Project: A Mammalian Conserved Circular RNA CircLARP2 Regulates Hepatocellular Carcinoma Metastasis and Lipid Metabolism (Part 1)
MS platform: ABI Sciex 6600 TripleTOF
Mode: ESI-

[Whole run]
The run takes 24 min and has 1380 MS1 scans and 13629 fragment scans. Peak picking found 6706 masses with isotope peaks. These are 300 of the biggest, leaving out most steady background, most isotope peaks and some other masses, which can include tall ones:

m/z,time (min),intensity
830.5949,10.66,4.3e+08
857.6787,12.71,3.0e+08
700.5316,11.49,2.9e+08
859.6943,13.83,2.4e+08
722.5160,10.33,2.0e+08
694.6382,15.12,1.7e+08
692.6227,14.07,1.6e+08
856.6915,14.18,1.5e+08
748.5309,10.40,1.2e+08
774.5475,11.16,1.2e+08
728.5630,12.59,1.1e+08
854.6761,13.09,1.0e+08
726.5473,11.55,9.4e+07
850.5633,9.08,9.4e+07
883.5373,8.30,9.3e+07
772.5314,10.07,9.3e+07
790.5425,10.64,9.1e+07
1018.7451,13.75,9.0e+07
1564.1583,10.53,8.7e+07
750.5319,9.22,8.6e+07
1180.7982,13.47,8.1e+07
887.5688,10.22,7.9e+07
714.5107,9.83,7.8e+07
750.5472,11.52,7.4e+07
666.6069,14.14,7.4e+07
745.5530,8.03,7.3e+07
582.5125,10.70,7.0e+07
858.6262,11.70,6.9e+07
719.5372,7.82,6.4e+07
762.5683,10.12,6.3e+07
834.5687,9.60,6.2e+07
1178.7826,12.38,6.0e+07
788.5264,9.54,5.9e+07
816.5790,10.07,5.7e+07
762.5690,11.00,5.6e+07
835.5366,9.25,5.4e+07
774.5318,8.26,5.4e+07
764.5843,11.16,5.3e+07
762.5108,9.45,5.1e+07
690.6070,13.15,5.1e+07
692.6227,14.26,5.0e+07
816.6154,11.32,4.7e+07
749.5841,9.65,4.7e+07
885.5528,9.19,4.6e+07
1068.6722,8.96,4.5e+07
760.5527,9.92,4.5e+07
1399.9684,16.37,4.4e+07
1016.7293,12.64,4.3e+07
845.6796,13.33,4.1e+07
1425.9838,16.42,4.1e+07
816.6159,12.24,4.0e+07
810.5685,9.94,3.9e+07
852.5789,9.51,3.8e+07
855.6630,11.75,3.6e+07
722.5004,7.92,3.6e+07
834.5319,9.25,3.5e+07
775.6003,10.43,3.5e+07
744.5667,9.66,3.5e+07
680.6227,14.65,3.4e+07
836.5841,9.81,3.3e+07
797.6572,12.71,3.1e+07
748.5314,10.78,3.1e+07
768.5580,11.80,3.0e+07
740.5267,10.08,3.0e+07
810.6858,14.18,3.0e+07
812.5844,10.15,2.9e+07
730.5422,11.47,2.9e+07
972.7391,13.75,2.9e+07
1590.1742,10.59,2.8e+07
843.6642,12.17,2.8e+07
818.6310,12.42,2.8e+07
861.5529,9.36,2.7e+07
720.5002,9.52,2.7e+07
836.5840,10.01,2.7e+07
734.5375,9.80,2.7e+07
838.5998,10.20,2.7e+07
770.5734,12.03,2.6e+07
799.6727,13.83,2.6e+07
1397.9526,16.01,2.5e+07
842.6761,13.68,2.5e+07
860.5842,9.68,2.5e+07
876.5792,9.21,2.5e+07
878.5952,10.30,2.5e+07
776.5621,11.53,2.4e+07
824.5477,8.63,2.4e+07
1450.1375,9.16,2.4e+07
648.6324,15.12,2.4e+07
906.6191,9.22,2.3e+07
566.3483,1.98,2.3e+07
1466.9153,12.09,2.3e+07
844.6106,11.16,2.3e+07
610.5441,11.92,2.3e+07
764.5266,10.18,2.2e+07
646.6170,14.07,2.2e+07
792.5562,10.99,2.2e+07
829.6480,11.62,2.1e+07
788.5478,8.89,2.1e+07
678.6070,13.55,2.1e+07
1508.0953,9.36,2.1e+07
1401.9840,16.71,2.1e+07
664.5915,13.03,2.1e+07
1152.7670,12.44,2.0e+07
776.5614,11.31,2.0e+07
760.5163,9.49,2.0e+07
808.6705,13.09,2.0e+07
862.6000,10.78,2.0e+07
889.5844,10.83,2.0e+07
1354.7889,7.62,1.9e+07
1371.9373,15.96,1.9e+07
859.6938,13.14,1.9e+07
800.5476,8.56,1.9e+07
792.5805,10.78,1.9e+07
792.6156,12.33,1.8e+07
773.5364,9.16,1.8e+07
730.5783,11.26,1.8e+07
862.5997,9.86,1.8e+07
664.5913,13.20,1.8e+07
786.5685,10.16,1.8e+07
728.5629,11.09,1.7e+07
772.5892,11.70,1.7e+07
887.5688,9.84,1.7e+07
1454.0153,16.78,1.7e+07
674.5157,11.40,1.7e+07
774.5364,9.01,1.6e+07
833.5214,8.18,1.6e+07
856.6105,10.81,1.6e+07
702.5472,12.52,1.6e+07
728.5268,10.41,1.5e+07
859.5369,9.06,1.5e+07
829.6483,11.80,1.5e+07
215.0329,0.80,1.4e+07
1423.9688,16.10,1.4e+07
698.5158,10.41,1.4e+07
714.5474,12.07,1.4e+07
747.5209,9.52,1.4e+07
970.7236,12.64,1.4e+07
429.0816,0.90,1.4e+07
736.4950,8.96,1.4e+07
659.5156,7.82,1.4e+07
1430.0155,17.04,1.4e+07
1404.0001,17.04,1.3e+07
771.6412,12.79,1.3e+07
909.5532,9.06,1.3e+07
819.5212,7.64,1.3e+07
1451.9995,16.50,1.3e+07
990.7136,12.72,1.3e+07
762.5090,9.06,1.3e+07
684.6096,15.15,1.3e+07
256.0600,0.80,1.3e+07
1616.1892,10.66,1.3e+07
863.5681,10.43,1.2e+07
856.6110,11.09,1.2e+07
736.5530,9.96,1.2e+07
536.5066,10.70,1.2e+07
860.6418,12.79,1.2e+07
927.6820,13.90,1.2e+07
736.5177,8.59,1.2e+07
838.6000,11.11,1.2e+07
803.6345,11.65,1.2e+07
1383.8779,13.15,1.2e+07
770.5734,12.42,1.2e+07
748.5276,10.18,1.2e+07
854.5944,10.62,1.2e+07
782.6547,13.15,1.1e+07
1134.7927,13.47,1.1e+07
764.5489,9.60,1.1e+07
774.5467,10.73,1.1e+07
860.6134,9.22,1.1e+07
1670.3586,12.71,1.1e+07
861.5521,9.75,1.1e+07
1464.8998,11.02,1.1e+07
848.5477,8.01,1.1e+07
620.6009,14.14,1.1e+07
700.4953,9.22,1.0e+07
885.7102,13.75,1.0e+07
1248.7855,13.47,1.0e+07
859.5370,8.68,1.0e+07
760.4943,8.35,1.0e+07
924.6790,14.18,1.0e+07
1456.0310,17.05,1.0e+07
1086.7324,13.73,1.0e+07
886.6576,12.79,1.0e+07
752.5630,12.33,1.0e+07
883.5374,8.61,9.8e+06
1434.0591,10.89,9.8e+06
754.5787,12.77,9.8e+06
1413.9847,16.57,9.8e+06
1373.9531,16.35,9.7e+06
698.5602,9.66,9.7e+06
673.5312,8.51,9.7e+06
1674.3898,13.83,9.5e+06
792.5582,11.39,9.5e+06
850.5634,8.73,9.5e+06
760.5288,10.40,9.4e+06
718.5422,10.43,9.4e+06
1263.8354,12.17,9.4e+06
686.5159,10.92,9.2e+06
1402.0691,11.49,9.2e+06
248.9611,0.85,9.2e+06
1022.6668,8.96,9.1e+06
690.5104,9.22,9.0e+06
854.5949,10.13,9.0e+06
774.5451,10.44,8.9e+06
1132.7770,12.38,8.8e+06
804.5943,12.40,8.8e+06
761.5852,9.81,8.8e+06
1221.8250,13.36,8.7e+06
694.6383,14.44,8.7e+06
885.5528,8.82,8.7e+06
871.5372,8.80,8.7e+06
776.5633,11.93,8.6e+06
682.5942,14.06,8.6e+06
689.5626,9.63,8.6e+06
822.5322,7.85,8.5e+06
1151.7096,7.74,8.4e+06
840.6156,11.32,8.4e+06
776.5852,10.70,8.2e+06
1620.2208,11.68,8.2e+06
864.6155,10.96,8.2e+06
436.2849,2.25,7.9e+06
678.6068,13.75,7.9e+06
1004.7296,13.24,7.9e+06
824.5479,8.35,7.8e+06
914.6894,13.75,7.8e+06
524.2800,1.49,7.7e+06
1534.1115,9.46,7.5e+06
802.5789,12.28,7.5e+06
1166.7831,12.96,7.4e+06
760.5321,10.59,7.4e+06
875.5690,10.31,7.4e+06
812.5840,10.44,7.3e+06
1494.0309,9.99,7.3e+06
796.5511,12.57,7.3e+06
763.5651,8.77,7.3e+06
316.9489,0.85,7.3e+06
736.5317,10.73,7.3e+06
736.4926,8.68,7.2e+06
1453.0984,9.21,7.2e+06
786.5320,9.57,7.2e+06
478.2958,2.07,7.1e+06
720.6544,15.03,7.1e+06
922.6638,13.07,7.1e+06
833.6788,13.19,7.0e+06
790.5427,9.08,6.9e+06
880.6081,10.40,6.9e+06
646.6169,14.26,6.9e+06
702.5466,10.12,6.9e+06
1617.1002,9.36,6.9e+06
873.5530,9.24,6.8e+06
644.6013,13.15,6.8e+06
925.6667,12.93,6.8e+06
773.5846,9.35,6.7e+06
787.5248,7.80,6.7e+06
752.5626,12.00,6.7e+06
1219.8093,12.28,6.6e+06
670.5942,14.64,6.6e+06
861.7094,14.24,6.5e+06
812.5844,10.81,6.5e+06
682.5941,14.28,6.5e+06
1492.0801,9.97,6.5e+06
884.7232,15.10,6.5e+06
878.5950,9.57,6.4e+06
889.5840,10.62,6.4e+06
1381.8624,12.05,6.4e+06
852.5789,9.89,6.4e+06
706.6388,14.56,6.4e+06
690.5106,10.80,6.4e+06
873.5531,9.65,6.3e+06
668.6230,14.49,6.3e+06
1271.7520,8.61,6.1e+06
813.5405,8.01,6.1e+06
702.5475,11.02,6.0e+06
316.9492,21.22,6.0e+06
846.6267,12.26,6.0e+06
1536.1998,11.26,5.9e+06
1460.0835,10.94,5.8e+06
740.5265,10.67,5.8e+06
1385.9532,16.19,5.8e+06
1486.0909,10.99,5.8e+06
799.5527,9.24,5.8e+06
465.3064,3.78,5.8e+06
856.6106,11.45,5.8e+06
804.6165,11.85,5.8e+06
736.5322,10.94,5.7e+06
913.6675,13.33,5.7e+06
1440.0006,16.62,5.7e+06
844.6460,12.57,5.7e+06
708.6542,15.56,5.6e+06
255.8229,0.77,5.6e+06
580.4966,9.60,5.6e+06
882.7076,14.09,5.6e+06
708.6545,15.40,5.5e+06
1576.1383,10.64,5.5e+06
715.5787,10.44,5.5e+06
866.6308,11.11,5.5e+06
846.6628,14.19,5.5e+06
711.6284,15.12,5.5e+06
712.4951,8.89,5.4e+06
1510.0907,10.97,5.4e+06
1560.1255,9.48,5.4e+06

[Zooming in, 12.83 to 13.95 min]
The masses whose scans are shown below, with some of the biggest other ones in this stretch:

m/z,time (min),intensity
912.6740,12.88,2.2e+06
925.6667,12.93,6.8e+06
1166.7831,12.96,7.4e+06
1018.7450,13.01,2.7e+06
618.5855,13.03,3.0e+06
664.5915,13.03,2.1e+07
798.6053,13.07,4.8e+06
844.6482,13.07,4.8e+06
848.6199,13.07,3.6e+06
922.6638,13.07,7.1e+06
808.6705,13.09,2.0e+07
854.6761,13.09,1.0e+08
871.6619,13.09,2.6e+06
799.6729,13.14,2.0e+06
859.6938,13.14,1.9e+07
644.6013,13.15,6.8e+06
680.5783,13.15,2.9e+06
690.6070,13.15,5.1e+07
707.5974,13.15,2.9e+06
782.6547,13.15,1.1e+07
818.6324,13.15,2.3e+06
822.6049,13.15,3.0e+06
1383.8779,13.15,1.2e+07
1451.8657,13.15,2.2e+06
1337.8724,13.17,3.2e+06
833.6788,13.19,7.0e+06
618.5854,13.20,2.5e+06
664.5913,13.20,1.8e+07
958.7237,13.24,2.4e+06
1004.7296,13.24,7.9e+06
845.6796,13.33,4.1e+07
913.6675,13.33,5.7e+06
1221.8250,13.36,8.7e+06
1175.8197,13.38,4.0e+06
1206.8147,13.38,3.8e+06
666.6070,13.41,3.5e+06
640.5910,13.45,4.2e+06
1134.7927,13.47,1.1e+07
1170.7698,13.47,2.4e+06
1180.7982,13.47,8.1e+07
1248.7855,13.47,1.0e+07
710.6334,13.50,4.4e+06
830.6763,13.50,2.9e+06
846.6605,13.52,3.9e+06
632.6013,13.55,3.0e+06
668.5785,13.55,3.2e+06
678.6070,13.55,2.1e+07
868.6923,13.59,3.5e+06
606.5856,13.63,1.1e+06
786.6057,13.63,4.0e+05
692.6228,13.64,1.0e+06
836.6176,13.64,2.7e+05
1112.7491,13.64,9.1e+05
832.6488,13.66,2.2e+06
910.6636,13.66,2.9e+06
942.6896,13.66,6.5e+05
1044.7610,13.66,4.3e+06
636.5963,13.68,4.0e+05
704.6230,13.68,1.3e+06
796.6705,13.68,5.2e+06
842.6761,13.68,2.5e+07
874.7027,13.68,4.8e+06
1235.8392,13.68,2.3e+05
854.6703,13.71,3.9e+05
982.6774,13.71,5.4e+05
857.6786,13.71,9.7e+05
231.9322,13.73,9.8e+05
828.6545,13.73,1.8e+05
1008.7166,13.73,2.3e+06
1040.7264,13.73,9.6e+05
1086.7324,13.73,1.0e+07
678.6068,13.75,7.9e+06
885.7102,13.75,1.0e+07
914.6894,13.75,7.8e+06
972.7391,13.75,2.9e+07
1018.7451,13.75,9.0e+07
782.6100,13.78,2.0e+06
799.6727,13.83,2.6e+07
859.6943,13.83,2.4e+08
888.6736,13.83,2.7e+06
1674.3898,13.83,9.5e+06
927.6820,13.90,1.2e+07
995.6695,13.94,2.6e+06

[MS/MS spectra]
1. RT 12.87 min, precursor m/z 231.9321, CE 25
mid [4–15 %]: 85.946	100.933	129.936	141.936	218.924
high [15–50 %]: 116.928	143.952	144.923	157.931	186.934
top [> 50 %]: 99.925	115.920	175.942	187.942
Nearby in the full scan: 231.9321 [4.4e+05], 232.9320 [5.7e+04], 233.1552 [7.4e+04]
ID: Reads as inorganic or metal-containing ion.

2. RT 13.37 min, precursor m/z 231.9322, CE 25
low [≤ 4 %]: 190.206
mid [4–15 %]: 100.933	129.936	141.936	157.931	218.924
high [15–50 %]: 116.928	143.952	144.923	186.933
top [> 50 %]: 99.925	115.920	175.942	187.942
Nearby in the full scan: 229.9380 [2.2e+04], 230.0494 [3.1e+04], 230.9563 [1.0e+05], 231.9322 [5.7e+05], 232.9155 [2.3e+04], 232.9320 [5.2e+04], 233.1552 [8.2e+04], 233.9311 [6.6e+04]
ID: Reads as inorganic or metal-containing ion.

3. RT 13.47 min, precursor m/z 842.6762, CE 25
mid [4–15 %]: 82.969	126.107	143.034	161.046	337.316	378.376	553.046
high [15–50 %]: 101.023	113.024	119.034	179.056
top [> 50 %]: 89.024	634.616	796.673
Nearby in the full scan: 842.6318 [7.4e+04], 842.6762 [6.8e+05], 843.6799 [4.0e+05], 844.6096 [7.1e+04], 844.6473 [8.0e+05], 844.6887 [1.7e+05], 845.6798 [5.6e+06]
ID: The ion is C48H92NO10-.

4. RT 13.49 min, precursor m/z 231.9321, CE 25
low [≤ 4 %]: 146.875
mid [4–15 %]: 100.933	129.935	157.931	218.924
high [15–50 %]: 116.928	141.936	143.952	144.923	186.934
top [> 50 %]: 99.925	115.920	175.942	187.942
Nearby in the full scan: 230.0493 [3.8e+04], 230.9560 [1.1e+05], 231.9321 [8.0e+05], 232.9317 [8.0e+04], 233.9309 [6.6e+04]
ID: Reads as inorganic or metal-containing ion.

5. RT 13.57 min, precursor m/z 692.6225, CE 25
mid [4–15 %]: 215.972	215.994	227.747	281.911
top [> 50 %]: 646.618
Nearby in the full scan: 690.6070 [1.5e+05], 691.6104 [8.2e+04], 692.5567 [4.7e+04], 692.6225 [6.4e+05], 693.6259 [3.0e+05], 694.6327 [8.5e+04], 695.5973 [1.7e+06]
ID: The ion is C43H82NO5-.
Peaks: 646.618 C42H80NO3- (CH2O2 lost)

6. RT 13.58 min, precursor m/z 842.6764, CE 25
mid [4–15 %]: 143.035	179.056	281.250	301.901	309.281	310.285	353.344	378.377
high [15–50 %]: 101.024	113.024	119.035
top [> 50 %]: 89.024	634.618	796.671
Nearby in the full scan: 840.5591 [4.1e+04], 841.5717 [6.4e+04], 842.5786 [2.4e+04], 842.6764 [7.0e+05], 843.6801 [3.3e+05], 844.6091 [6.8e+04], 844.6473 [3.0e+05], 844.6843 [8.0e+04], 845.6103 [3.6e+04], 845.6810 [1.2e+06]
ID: The ion is C48H92NO10-.
Peaks: 101.024 C4H5O3- | 119.035 C4H7O4- | 143.035 C6H7O4- | 179.056 C6H11O6- | 281.250 C18H33O2- | 309.281 C20H37O2- | 353.344 C23H45O2- | 634.618 C41H80NO3- | 796.671 C47H90NO8- (CH2O2 lost)

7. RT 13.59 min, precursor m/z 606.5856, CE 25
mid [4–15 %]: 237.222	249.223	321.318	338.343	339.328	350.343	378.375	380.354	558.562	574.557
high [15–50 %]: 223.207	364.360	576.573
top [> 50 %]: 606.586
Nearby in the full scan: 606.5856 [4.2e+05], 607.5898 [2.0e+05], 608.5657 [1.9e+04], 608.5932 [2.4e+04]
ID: The ion is C39H76NO3-. Class: Sphingolipids.
Peaks: 223.207 C15H27O- | 249.223 C17H29O- | 321.318 C22H41O- | 338.343 C22H44NO- | 339.328 C22H43O2- | 350.343 C23H44NO- | 364.360 C24H46NO- | 378.375 C25H48NO- | 380.354 C24H46NO2- | 558.562 C38H72NO- (CH4O2 lost) | 574.557 C38H72NO2- (CH4O lost) | 576.573 C38H74NO2- (CH2O lost) | 606.586 C39H76NO3- precursor

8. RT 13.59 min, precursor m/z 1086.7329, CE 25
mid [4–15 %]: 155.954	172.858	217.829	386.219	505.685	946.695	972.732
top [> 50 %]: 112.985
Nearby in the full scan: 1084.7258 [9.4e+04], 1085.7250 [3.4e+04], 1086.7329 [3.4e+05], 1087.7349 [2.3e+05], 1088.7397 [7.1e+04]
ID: Best ion formula, uncertain: C56H105NNaO17-. This ion alone may not settle the call.

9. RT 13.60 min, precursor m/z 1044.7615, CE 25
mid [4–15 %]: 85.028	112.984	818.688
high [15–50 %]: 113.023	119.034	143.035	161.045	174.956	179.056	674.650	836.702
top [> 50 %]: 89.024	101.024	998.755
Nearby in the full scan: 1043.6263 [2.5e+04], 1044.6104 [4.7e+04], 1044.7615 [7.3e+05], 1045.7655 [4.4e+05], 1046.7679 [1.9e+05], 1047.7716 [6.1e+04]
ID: The ion is C57H106NO15-.

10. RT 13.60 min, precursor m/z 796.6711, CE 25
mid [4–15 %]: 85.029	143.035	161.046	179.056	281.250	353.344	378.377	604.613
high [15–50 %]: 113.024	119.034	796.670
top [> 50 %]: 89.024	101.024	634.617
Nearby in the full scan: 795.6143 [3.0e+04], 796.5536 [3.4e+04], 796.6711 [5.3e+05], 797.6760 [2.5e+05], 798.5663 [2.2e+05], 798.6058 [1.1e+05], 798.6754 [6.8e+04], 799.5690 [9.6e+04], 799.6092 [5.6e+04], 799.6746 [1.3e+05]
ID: Comes out with scan 3, and together they fit one molecule, C47H91NO8, as [M+HCOO]- there and [M-H]- here. Lipid HexCer 41:1;O2 (C47H91NO8, [M-H]-); chains and positions are not fixed. This ion alone may not settle the call.
Peaks: 85.029 C4H5O2- | 113.024 C5H5O3- | 119.034 C4H7O4- | 143.035 C6H7O4- | 161.046 C6H9O5- | 179.056 C6H11O6- | 281.250 C18H33O2- | 353.344 C23H45O2- | 634.617 C41H80NO3- (C6H10O5 lost) | 796.670 C47H90NO8- precursor

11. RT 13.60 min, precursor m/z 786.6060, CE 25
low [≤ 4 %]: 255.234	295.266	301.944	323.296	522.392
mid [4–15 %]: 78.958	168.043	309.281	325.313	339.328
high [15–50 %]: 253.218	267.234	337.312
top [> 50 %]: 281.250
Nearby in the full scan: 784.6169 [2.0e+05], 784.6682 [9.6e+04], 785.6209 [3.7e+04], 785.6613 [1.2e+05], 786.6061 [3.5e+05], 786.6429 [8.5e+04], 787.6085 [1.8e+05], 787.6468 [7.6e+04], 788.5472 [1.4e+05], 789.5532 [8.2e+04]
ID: Tentatively the lipid PE 39:1 (C44H86NO8P, [M-H]-).
Peaks: 168.043 C4H11NO4P- | 253.218 C16H29O2- | 267.234 C17H31O2- | 281.250 C18H33O2- | 309.281 C20H37O2- | 325.313 C21H41O2- | 337.312 C22H41O2- | 339.328 C22H43O2-

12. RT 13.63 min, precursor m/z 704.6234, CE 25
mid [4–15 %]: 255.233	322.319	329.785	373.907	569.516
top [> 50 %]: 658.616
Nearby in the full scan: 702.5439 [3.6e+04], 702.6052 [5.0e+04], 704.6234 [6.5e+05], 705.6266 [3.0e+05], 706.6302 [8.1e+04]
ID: Best ion formula, uncertain: C44H82NO5-.
Peaks: 255.233 C16H31O2- | 569.516 C35H69O5- (C9H13N lost) | 658.616 C43H80NO3- (CH2O2 lost)

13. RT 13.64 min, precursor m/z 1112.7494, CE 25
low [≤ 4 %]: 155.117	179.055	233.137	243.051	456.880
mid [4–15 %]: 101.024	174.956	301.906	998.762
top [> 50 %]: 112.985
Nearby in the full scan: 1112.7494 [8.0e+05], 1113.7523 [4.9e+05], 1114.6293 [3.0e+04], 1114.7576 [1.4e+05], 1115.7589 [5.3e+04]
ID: The ion is C58H105F3NO15-. This ion alone may not settle the call.

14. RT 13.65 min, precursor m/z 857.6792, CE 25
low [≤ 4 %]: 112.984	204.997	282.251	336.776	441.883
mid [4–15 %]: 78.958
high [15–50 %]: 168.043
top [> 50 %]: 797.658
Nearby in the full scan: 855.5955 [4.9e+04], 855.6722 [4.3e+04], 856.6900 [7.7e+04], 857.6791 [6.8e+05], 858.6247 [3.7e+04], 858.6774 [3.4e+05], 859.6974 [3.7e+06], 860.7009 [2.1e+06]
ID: Fragments are those of a sphingomyelin. Mass fits SM 42:2;O2, C47H93N2O6P, as [M+HCOO]-.
Peaks: 168.043 C4H11NO4P- | 797.658 C46H90N2O6P- (C2H4O2 lost)

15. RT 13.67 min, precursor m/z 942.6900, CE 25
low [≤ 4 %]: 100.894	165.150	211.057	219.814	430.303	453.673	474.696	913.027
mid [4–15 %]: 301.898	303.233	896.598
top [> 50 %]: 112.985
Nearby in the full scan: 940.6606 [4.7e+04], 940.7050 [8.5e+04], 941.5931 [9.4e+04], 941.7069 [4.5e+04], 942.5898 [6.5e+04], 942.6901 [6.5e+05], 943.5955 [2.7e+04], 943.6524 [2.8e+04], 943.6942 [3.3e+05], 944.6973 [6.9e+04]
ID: Best ion formula, uncertain: C50H95F3NO11-. This ion alone may not settle the call.

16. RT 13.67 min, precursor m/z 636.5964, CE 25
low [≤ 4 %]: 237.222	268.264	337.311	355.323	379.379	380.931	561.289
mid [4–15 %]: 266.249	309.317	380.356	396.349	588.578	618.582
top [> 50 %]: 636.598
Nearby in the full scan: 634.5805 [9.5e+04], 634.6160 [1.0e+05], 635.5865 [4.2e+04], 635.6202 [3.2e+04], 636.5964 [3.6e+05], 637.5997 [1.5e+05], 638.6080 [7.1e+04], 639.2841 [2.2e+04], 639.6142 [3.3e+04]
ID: Tentatively the lipid Cer 40:1;O3 (C40H79NO4, [M-H]-).
Peaks: 237.222 C16H29O- | 266.249 C17H32NO- | 268.264 C17H34NO- | 309.317 C21H41O- | 337.311 C22H41O2- | 355.323 C22H43O3- | 380.356 C24H46NO2- | 396.349 C24H46NO3- | 636.598 C40H78NO4- precursor

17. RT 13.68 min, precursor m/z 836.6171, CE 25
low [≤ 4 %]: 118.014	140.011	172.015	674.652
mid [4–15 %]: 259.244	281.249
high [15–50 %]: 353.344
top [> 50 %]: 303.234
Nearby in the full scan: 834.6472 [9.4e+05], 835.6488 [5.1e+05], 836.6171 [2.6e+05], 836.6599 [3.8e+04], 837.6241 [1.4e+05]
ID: The fragments point to phosphatidylethanolamine: PE 20:4_23:0, C48H88NO8P, [M-H]-.
Peaks: 259.244 C19H31- | 281.249 C18H33O2- | 303.234 C20H31O2- | 353.344 C23H45O2-

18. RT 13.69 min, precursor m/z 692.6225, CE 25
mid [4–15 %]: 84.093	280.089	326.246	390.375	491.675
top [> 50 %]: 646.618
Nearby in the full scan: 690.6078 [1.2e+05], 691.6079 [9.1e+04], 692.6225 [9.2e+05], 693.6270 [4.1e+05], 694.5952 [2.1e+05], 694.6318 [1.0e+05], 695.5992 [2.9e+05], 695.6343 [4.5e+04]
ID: The ion is C43H82NO5-.
Peaks: 390.375 C26H48NO- | 646.618 C42H80NO3- (CH2O2 lost)

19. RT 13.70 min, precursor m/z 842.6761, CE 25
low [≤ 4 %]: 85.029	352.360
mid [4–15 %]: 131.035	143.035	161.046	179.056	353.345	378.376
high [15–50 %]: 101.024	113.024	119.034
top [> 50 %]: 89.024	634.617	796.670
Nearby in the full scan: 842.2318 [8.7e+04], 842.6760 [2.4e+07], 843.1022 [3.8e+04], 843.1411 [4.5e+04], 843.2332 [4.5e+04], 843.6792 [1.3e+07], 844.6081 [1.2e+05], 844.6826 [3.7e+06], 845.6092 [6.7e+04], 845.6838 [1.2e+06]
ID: Comes out with scan 10, and the two masses fit one molecule, C47H91NO8, as [M-H]- there and [M+HCOO]- here. So this ion is probably C48H92NO10-.
Peaks: 131.035 C5H7O4- | 143.035 C6H7O4- | 161.046 C6H9O5- | 179.056 C6H11O6- | 378.376 C25H48NO- | 634.617 C41H80NO3- | 796.670 C47H90NO8- (CH2O2 lost)

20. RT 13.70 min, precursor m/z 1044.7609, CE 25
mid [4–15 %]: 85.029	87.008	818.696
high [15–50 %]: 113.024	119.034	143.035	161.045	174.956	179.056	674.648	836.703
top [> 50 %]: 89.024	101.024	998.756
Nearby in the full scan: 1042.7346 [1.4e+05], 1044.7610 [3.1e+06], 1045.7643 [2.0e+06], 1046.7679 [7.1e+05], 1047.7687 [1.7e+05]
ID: The ion is C57H106NO15-. Class: Sphingolipids.
Peaks: 85.029 C4H5O2- | 87.008 C3H3O3- | 119.034 C4H7O4- | 143.035 C6H7O4- | 161.045 C6H9O5- | 179.056 C6H11O6- | 674.648 C44H84NO3- | 836.703 C50H94NO8- | 998.756 C56H104NO13- (CH2O2 lost)

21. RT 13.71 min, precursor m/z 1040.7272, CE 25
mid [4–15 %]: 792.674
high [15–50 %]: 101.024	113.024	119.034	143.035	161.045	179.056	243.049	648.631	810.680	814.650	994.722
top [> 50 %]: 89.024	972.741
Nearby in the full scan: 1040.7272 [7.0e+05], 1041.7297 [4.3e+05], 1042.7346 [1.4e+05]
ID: The ion is C55H103NNaO15-. This ion alone may not settle the call.
Peaks: 143.035 C6H7O4- | 161.045 C6H9O5- | 179.056 C6H11O6- | 243.049 C8H12NaO7- | 810.680 C46H93NNaO8- | 972.741 C54H102NO13- (CHNaO2 lost) | 994.722 C54H101NNaO13- (CH2O2 lost)

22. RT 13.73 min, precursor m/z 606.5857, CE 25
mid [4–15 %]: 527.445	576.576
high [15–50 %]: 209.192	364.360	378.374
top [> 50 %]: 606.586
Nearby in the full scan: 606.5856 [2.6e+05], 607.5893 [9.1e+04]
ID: Ion C39H76NO3-, likely [M-H]- of C39H77NO3; structure open.
Peaks: 209.192 C14H25O- | 364.360 C24H46NO- | 576.576 C38H74NO2- (CH2O lost) | 606.586 C39H76NO3- precursor

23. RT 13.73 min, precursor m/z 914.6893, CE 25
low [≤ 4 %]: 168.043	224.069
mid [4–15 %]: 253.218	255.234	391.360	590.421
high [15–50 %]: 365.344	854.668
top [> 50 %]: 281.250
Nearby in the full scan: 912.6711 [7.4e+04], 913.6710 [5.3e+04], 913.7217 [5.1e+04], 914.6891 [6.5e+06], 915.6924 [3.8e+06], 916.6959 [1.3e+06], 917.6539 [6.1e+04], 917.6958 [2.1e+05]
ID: [M+HCOO]- of PC 18:1_24:1, C50H96NO8P (rule-based lipid annotation).
Peaks: 253.218 C16H29O2- | 255.234 C16H31O2- | 281.250 C18H33O2- | 365.344 C24H45O2- | 391.360 C26H47O2- | 590.421 C31H61NO7P- | 854.668 C49H93NO8P- (C2H4O2 lost)

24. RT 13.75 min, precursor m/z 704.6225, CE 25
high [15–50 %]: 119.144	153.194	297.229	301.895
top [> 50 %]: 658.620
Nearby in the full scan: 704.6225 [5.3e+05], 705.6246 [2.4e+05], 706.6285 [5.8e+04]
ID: Best ion formula, uncertain: C44H82NO5-.

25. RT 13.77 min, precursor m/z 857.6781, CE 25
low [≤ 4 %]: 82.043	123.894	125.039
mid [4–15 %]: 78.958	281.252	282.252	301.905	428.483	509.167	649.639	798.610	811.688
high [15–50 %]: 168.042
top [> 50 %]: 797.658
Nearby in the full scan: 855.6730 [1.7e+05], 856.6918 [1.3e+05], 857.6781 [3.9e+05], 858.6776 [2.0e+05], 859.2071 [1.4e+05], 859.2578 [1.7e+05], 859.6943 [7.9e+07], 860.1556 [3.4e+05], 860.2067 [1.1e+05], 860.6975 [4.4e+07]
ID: Level 3: SM 42:2;O2 | C47H93N2O6P | [M+HCOO]-.
Peaks: 78.958 O3P- | 797.658 C46H90N2O6P- (C2H4O2 lost)

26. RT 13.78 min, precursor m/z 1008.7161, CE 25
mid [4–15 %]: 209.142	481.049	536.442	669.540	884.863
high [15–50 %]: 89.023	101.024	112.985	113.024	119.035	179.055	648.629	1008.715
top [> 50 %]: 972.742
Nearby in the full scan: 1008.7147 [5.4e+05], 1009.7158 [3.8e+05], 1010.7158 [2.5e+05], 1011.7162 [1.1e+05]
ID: Ion C54H103ClNO13-, likely [M+Cl]- of C54H103NO13; structure open.

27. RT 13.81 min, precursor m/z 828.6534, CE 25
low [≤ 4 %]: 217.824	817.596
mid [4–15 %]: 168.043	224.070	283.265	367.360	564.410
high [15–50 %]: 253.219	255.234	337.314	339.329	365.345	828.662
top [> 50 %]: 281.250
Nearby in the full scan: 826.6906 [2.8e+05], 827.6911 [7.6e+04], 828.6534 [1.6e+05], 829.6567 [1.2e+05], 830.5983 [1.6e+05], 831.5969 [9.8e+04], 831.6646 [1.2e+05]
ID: Best ion formula, uncertain: C47H91NO8P-.
Peaks: 168.043 C4H11NO4P- | 224.070 C7H15NO5P- | 253.219 C16H29O2- | 255.234 C16H31O2- | 281.250 C18H33O2- | 283.265 C18H35O2- | 365.345 C24H45O2- | 367.360 C24H47O2-

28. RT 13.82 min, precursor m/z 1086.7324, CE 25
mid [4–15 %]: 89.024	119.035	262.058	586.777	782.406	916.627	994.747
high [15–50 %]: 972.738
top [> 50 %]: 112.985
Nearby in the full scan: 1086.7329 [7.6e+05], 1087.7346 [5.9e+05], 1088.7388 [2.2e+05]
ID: Appears at about the same time as scan 26, and together they fit one molecule, C54H103NO13, as [M+Cl]- there and [M+CF3COO]- here. Without that clue: The ion is C56H105NNaO17-. This ion alone may not settle the call.

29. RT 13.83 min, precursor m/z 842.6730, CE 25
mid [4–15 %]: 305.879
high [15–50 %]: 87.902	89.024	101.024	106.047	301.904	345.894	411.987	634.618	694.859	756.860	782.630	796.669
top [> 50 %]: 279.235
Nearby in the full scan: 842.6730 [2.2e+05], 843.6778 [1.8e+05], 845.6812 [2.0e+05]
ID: This mass peaks at the same time as that of scan 10, and together they fit one molecule, C47H91NO8, as [M-H]- there and [M+HCOO]- here. That would make the ion C48H92NO10-.

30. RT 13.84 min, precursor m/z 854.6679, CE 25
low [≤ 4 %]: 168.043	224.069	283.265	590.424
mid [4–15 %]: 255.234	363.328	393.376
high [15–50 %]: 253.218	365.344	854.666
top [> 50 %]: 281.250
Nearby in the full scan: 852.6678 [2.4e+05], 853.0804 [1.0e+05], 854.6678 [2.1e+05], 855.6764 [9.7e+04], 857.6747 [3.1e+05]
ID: Comes out with scan 23, whose fragments include this mass, so it may be a piece formed before the scan. Without that clue: Ion C49H93NO8P-, likely [M-H]- of C49H94NO8P; structure open.
Candidates for C49H94NO8P [M-H]-, with the chance of each: CCCCCCCCC=CCCCCCCCCCCCCCC(=O)OCC(COP(=O)(O)OCCN(C)C)OC(=O)CCCCCCCC=CCCCCCCCC 0.08 | CCCCCCC=CCCCCCCCCCC(=O)OCC(COP(=O)(O)OCCN(C)C)OC(=O)CCCCCCCCCCCCCC=CCCCCCCCC 0.07 | other 0.85
Peaks: 253.218 C16H29O2- | 255.234 C16H31O2- | 281.250 C18H33O2- | 363.328 C24H43O2- | 365.344 C24H45O2- | 393.376 C26H49O2- | 854.666 C49H93NO8P- precursor

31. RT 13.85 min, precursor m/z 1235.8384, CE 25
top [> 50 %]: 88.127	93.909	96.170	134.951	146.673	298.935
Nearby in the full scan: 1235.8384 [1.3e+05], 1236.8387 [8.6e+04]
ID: Best ion formula, uncertain: C64H119N2O20-. This scan alone may not settle the call. Some main peaks are unassigned, so the spectrum may be mixed.

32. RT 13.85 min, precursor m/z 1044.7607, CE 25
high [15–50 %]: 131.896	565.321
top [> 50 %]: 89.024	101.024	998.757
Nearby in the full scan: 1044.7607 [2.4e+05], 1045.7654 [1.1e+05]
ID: Best ion formula, uncertain: C57H106NO15-.
Peaks: 101.024 C4H5O3- | 998.757 C56H104NO13- (CH2O2 lost)

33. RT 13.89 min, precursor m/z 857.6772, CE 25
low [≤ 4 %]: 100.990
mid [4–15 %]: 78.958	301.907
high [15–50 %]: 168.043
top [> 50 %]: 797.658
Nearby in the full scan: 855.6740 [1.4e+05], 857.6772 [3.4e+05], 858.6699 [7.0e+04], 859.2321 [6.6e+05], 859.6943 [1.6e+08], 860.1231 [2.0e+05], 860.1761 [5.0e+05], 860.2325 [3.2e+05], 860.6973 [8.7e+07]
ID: sphingomyelin; SM 42:2;O2; C47H93N2O6P; [M+HCOO]-.
Peaks: 168.043 C4H11NO4P- | 797.658 C46H90N2O6P- (C2H4O2 lost)

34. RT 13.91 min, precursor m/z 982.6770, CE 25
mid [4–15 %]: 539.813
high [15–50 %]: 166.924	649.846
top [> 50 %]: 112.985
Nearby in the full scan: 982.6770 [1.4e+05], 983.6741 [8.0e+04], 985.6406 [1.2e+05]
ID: Comes out with scan 23, and the two masses fit one molecule, C50H96NO8P, as [M+HCOO]- there and [M+HCOO+HCOONa]- here. The ion is then C52H98NNaO12P-.

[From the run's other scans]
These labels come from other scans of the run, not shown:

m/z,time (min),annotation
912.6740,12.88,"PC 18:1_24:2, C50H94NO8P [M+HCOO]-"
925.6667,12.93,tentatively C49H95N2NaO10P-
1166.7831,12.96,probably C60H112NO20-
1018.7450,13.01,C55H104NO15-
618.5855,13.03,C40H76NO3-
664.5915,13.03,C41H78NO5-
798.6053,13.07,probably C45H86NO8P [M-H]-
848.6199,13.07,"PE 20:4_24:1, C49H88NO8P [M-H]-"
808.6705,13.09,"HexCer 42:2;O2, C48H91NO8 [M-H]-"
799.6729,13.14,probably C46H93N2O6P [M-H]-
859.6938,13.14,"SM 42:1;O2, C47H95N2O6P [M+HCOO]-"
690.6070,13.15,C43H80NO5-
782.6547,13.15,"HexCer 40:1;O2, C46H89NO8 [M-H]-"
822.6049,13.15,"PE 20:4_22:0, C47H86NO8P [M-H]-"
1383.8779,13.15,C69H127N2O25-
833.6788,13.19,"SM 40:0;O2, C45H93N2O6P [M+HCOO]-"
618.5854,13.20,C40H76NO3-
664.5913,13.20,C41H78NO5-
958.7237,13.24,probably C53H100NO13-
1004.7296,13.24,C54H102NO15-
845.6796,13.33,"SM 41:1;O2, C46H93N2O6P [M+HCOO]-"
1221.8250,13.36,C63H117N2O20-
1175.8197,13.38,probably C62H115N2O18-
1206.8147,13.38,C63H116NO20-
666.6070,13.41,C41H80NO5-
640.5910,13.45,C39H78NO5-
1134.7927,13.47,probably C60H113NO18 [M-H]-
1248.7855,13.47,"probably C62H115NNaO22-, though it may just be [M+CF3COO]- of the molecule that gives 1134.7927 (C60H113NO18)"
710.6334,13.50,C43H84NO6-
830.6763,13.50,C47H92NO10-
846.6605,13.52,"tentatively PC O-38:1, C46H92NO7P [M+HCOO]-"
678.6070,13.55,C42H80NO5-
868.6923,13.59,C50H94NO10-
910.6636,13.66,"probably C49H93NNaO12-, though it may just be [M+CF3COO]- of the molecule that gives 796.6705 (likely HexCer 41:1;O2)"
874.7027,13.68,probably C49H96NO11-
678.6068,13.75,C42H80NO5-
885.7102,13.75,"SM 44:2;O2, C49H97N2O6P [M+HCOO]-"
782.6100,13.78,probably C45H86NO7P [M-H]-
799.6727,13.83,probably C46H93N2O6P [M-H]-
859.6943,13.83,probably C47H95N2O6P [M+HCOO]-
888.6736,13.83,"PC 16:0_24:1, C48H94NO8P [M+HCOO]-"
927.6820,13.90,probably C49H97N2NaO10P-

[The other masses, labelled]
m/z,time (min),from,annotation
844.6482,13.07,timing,probably [M+Cl]- of the molecule that gives 808.6705 (HexCer 42:2;O2)
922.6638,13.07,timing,probably [M+CF3COO]- of the molecule that gives 808.6705 (HexCer 42:2;O2)
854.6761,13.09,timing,probably [M+HCOO]- of the molecule that gives 808.6705 (HexCer 42:2;O2)
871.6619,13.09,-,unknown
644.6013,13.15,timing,probably [M-H]- of the molecule that gives 690.6070 (C42H79NO3)
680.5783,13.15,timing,probably [M+Cl]- of the molecule that gives 690.6070 (C42H79NO3)
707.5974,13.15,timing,probably [M+NO3]- of the molecule that gives 690.6070 (C42H79NO3)
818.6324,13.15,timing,probably [M+Cl]- of the molecule that gives 782.6547 (HexCer 40:1;O2)
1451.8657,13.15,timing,probably [M+HCOO+HCOONa]- of the molecule that gives 1383.8779 (C68H126N2O23)
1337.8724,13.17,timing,probably [M-H]- of the molecule that gives 1383.8779 (C68H126N2O23)
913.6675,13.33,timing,probably [M+HCOO+HCOONa]- of the molecule that gives 845.6796 (SM 41:1;O2)
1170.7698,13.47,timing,probably [M+Cl]- of the molecule that gives 1134.7927 (C60H113NO18)
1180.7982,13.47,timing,probably [M+HCOO]- of the molecule that gives 1134.7927 (C60H113NO18)
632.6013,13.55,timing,probably [M-H]- of the molecule that gives 678.6070 (C41H79NO3)
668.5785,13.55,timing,probably [M+Cl]- of the molecule that gives 678.6070 (C41H79NO3)
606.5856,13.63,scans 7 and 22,probably C39H77NO3 [M-H]-
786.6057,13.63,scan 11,"tentatively PE 39:1, C44H86NO8P [M-H]-"
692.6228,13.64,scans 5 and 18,C43H82NO5-
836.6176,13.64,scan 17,"PE 20:4_23:0, C48H88NO8P [M-H]-"
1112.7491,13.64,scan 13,probably C58H105F3NO15-
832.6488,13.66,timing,probably [M+Cl]- of the molecule that gives 796.6705 (likely HexCer 41:1;O2)
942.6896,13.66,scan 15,tentatively C50H95F3NO11-
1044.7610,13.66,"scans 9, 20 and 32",probably C57H106NO15-
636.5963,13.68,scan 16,"tentatively Cer 40:1;O3, C40H79NO4 [M-H]-"
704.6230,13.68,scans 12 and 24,tentatively C44H82NO5-
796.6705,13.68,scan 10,"likely HexCer 41:1;O2, C47H91NO8 [M-H]-"
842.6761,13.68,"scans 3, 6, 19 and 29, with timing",probably [M+HCOO]- of the molecule that gives 796.6705 (likely HexCer 41:1;O2)
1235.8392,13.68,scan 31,tentatively C64H119N2O20- (the spectrum may be mixed)
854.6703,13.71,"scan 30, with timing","C49H93NO8P-, probably an in-source fragment of the molecule that gives 914.6894 (PC 18:1_24:1)"
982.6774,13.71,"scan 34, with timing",probably [M+HCOO+HCOONa]- of the molecule that gives 914.6894 (PC 18:1_24:1)
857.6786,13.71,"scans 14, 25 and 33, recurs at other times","SM 42:2;O2, C47H93N2O6P [M+HCOO]- (perhaps background, or a peak's tail)"
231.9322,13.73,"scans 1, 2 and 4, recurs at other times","probably an inorganic or metal-containing ion (perhaps background, or a peak's tail)"
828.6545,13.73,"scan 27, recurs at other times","tentatively C47H91NO8P- (perhaps background, or a peak's tail)"
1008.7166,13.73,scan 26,probably C54H103NO13 [M+Cl]-
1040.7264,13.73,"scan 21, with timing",probably [M-H+HCOONa]- of the molecule that gives 1008.7166 (C54H103NO13)
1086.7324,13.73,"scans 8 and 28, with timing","tentatively C56H105NNaO17-, though it may just be [M+CF3COO]- of the molecule that gives 1008.7166 (C54H103NO13)"
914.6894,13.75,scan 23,"PC 18:1_24:1, C50H96NO8P [M+HCOO]-"
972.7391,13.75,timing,probably [M-H]- of the molecule that gives 1008.7166 (C54H103NO13)
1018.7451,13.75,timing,probably [M+HCOO]- of the molecule that gives 1008.7166 (C54H103NO13)
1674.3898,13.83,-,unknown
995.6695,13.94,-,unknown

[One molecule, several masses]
- At 13.09 min, 4 masses probably come from one molecule, HexCer 42:2;O2 (C48H91NO8): 808.6705 [M-H]-, 854.6761 [M+HCOO]-, 844.6482 [M+Cl]- and 922.6638 [M+CF3COO]-.
- At 13.15 min, 2 masses probably come from one molecule, HexCer 40:1;O2 (C46H89NO8): 782.6547 [M-H]- and 818.6324 [M+Cl]-.
- At 13.15 min, 4 masses probably come from one molecule, C42H79NO3: 690.6070 [M+HCOO]-, 644.6013 [M-H]-, 680.5783 [M+Cl]- and 707.5974 [M+NO3]-.
- At 13.15 min, 3 masses probably come from one molecule, C68H126N2O23: 1383.8779 [M+HCOO]-, 1337.8724 [M-H]- and 1451.8657 [M+HCOO+HCOONa]-.
- At 13.33 min, 2 masses probably come from one molecule, SM 41:1;O2 (C46H93N2O6P): 845.6796 [M+HCOO]- and 913.6675 [M+HCOO+HCOONa]-.
- At 13.47 min, 3 masses probably come from one molecule, C60H113NO18: 1134.7927 [M-H]-, 1180.7982 [M+HCOO]- and 1170.7698 [M+Cl]-.
- At 13.55 min, 3 masses probably come from one molecule, C41H79NO3: 678.6070 [M+HCOO]-, 632.6013 [M-H]- and 668.5785 [M+Cl]-.
- At 13.68 min, 3 masses probably come from one molecule, likely HexCer 41:1;O2 (C47H91NO8): 796.6705 [M-H]-, 842.6761 [M+HCOO]- and 832.6488 [M+Cl]-.
- At 13.73 min, 4 masses probably come from one molecule, C54H103NO13: 1008.7166 [M+Cl]-, 972.7391 [M-H]-, 1018.7451 [M+HCOO]- and 1040.7264 [M-H+HCOONa]-.
- At 13.75 min, 3 masses probably come from one molecule, PC 18:1_24:1 (C50H96NO8P): 914.6894 [M+HCOO]-, 982.6774 [M+HCOO+HCOONa]- and 854.6703 fragment.